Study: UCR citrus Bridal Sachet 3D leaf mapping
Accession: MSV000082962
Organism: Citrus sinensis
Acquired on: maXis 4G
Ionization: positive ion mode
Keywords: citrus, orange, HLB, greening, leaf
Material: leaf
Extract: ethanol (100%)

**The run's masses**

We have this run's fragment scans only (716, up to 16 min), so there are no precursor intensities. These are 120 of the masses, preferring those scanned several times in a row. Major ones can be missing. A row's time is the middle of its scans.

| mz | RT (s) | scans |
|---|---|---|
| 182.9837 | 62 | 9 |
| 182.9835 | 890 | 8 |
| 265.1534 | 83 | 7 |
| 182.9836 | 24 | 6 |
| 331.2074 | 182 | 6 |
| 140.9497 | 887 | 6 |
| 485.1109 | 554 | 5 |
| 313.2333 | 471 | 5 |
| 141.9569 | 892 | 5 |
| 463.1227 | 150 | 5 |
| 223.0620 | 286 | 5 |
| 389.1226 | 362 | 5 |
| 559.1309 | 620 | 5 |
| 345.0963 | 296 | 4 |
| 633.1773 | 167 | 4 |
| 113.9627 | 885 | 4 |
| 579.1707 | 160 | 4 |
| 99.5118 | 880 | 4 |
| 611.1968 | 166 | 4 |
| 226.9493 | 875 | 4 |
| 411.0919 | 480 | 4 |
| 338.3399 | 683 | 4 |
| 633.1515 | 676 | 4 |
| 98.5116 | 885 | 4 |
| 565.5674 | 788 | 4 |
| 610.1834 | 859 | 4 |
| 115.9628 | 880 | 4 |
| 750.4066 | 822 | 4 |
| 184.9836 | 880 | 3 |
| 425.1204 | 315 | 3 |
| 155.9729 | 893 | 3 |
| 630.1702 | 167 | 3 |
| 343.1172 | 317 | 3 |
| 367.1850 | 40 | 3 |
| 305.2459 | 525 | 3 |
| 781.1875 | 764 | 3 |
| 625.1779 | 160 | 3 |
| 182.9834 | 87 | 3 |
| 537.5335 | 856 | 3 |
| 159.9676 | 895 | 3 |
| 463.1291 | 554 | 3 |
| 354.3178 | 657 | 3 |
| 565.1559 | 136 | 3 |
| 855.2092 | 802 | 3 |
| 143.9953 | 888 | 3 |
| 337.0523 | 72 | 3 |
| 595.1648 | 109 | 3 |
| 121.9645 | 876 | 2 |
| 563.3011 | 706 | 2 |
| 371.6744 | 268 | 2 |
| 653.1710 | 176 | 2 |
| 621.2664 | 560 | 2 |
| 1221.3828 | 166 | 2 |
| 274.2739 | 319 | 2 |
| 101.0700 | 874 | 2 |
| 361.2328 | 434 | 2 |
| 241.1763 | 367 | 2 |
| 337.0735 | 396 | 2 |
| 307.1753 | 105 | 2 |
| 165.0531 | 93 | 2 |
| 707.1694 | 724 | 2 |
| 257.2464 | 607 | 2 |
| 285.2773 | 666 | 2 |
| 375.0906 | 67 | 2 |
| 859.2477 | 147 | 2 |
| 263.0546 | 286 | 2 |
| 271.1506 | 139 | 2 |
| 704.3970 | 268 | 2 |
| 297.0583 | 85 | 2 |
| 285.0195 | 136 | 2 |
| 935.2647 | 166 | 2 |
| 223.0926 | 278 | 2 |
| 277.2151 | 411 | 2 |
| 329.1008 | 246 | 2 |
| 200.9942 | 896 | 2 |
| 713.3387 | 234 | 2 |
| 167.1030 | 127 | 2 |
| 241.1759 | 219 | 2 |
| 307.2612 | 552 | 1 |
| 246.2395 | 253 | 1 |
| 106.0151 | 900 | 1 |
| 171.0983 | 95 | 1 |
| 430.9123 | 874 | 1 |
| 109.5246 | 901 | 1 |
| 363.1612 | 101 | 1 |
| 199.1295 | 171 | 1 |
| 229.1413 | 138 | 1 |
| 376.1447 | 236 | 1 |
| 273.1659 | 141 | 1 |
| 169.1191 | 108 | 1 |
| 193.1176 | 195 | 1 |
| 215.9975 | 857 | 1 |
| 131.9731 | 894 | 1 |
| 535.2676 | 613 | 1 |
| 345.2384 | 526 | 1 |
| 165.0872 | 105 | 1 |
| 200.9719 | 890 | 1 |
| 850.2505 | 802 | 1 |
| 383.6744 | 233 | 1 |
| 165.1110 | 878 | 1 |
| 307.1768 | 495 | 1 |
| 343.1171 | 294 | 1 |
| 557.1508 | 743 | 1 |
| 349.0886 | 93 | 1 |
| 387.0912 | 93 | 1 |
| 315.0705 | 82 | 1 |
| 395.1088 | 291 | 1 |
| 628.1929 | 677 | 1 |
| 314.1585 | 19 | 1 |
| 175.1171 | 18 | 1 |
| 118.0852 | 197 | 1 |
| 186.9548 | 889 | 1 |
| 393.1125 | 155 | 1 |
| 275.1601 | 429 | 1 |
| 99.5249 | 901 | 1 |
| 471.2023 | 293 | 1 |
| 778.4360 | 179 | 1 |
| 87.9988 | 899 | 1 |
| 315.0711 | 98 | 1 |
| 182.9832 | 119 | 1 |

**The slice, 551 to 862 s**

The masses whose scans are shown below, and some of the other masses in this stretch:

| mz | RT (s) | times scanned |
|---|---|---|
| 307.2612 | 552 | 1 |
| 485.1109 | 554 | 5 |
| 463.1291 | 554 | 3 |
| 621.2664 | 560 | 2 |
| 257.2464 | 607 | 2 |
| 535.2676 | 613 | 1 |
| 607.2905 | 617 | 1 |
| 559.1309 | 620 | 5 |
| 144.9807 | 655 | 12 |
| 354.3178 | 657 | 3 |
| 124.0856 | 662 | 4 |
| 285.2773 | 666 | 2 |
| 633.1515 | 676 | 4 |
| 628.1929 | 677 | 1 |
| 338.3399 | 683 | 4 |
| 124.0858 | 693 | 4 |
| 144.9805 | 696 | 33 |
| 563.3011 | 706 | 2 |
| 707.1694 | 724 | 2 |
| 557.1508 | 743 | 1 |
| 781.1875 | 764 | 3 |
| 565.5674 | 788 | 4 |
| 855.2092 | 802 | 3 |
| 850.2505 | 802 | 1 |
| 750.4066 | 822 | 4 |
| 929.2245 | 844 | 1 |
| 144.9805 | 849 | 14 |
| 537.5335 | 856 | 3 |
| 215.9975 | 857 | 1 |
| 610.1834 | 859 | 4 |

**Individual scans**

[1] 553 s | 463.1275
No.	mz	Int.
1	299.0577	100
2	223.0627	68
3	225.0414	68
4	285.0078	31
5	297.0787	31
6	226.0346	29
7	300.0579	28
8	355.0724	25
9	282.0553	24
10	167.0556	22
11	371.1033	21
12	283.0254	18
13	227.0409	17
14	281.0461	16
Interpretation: Likely siloxane background ion.

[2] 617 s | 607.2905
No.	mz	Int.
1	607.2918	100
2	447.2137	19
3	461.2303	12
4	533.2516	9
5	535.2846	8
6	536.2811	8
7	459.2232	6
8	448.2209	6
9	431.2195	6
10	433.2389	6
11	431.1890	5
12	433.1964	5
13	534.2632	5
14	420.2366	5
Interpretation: C36H39N4O5+; most likely C36H38N4O5 as [M+H]+. No structure assigned. Likely class: Tetrapyrroles and derivatives. This scan alone may not settle the call.
Annotated peaks:
- 431.1890 C28H23N4O+
- 448.2209 C26H30N3O4+
- 459.2232 C28H31N2O4+
- 533.2516 C33H33N4O3+
- 534.2632 C35H36NO4+
- 536.2811 C35H38NO4+
- 607.2918 precursor

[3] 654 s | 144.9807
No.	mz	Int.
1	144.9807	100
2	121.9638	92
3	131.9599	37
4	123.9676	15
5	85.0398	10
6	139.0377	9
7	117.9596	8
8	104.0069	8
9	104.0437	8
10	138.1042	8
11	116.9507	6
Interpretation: Ion formula probably C2H7ClO3P+. This scan alone may not settle the call. Much of the strong signal is not assigned to this ion.

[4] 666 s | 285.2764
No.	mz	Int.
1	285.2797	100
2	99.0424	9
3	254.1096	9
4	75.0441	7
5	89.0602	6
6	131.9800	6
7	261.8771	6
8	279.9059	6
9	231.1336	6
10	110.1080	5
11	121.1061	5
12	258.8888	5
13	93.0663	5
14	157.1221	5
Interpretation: Ion formula probably C18H37O2+. This scan alone may not settle the call.

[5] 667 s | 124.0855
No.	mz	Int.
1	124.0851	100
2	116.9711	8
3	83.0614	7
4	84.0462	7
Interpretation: Composition C6H10N3+; not identified further. This scan alone may not settle the call.

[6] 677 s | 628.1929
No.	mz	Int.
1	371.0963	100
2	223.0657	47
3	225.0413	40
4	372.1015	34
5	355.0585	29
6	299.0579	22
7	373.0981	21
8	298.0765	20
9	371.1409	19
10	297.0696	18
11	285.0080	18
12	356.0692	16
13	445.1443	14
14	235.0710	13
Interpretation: Likely siloxane background ion. This scan alone may not settle the call.

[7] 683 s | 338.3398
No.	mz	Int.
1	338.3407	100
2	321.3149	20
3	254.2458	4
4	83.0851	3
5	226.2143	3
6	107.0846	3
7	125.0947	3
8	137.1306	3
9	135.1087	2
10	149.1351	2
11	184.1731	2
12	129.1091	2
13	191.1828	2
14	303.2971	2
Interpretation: Tentatively the lipid FA 22:1 amide (C22H43NO, [M+H]+).
Annotated peaks:
- 83.0851 C6H11+
- 107.0846 C8H11+
- 125.0947 C8H13O+
- 137.1306 C10H17+
- 226.2143 C14H28NO+
- 254.2458 C16H32NO+
- 321.3149 C22H41O+
- 338.3407 precursor

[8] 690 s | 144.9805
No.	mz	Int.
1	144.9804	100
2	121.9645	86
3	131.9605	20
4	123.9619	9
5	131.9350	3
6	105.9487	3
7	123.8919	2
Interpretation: Ion formula probably C2H7ClO3P+. This scan alone may not settle the call. Much of the strong signal is not assigned to this ion.

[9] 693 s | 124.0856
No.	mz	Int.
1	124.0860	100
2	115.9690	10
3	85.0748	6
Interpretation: Ion formula probably C6H10N3+. This scan alone may not settle the call.

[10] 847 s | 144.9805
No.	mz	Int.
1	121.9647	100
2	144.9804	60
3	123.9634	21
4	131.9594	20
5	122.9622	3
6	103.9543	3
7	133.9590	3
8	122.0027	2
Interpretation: Likely inorganic or metal-containing ion.

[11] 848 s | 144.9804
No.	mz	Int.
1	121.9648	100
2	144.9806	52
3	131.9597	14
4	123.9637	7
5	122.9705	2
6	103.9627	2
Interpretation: Likely inorganic or metal-containing ion.

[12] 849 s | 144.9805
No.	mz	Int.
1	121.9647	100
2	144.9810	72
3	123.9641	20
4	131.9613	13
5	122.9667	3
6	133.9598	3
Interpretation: Likely inorganic or metal-containing ion. This scan alone may not settle the call.

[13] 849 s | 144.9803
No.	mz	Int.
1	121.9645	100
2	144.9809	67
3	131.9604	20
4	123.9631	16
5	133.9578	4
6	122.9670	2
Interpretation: Likely inorganic or metal-containing ion. This scan alone may not settle the call.

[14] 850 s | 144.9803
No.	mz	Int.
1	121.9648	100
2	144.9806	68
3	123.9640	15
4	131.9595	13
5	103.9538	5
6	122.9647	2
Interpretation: Likely inorganic or metal-containing ion. This scan alone may not settle the call.

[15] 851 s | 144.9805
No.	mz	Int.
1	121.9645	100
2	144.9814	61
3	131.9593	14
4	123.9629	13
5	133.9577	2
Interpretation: Likely inorganic or metal-containing ion. This scan alone may not settle the call.

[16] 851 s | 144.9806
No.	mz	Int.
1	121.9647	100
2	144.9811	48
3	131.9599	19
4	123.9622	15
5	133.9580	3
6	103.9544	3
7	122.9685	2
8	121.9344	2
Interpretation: Likely inorganic or metal-containing ion. This scan alone may not settle the call.

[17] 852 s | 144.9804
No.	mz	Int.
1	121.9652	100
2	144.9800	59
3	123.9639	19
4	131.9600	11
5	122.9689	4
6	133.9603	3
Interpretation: Likely inorganic or metal-containing ion.

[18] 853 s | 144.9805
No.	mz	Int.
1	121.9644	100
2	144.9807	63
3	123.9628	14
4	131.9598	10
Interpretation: Likely inorganic or metal-containing ion.

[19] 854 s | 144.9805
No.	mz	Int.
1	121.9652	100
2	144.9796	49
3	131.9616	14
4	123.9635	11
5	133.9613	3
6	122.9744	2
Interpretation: Likely inorganic or metal-containing ion.

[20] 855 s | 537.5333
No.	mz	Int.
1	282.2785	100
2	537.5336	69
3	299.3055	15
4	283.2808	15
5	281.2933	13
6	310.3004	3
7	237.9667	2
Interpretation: [M+H]+ of C34H68N2O2; a weak lead is N-[2-(hexadecanoylamino)ethyl]hexadecanamide, CCCCCCCCCCCCCCCC(=O)NCCNC(=O)CCCCCCCCCCCCCCC or something close to it. Likely class: Fatty Acyls. This scan alone may not settle the call.
Annotated peaks:
- 281.2933 C18H37N2+
- 282.2785 C18H36NO+
- 299.3055 C18H39N2O+
- 537.5336 precursor

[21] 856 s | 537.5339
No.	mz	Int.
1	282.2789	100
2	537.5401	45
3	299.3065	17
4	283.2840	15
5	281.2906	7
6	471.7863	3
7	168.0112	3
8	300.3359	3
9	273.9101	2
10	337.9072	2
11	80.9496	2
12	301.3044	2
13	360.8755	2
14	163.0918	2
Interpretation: [M+H]+ of C34H68N2O2; a weak lead is N-[2-(hexadecanoylamino)ethyl]hexadecanamide, CCCCCCCCCCCCCCCC(=O)NCCNC(=O)CCCCCCCCCCCCCCC or something close to it. Likely class: Fatty Acyls.
Annotated peaks:
- 282.2789 C18H36NO+
- 299.3065 C18H39N2O+

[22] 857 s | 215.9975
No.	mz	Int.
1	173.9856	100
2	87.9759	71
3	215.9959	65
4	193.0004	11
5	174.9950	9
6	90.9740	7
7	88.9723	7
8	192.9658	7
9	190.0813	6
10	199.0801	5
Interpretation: Likely inorganic or metal-containing ion. This scan alone may not settle the call.

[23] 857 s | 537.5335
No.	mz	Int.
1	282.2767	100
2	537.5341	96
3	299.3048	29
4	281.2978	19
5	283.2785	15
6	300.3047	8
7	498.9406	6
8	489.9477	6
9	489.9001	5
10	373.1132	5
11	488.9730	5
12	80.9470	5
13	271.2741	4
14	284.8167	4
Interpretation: [M+H]+ of C34H68N2O2; a weak lead is N-[2-(hexadecanoylamino)ethyl]hexadecanamide, CCCCCCCCCCCCCCCC(=O)NCCNC(=O)CCCCCCCCCCCCCCC or something close to it. Likely class: Fatty Acyls. This scan alone may not settle the call.
Annotated peaks:
- 271.2741 C16H35N2O+
- 282.2767 C18H36NO+
- 299.3048 C18H39N2O+
- 537.5341 precursor

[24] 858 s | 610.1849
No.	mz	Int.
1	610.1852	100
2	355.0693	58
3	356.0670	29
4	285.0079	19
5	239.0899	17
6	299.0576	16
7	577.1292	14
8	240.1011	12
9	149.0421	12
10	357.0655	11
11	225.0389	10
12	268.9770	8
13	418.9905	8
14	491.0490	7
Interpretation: Likely siloxane background ion. This scan alone may not settle the call.

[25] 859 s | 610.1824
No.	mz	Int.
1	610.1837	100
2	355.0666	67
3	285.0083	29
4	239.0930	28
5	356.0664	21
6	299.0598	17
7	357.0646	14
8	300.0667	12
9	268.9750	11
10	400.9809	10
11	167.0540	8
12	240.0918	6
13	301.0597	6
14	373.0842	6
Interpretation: Likely siloxane background ion.

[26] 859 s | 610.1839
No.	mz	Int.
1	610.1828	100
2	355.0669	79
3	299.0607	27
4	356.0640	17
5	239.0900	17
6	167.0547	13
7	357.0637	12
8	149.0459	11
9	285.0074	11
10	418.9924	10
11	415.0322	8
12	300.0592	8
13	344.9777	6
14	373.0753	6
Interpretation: Likely siloxane background ion.

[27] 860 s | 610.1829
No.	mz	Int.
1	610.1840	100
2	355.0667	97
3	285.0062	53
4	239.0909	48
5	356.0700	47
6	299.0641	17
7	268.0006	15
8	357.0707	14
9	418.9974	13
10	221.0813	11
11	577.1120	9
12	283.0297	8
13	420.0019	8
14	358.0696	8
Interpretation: Likely siloxane background ion. This scan alone may not settle the call.

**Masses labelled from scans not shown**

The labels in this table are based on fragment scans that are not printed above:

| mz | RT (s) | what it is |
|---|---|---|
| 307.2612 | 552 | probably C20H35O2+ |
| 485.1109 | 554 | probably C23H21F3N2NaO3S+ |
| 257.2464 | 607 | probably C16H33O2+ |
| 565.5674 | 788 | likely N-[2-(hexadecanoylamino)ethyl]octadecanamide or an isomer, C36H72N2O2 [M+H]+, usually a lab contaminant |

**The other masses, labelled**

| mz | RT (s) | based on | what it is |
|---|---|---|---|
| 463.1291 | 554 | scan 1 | probably a siloxane background ion |
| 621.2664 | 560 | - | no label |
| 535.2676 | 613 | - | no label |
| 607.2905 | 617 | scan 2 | probably C36H38N4O5 [M+H]+ |
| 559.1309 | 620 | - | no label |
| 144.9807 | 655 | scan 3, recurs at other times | tentatively C2H7ClO3P+ (the spectrum may be mixed) (perhaps background, or a peak's tail) |
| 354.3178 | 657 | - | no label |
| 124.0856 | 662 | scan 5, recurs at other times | probably C6H10N3+ (perhaps background, or a peak's tail) |
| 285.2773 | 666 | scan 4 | tentatively C18H37O2+ |
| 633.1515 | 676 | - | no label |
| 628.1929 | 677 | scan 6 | probably a siloxane background ion |
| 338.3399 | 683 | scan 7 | tentatively FA 22:1 amide, C22H43NO [M+H]+, usually a lab contaminant |
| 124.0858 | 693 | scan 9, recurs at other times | tentatively C6H10N3+ (perhaps background, or a peak's tail) |
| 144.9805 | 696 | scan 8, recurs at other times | tentatively C2H7ClO3P+ (the spectrum may be mixed) (perhaps background, or a peak's tail) |
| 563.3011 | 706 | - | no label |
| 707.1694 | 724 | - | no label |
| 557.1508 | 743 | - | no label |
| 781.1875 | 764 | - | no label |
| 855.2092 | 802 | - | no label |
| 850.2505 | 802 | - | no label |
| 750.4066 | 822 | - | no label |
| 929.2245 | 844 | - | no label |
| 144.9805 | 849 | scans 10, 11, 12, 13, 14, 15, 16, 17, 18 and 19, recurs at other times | probably an inorganic or metal-containing ion (perhaps background, or a peak's tail) |
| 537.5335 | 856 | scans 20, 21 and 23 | tentatively N-[2-(hexadecanoylamino)ethyl]hexadecanamide or an isomer, C34H68N2O2 [M+H]+, usually a lab contaminant |
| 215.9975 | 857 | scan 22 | probably an inorganic or metal-containing ion |
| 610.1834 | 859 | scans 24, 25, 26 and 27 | probably a siloxane background ion |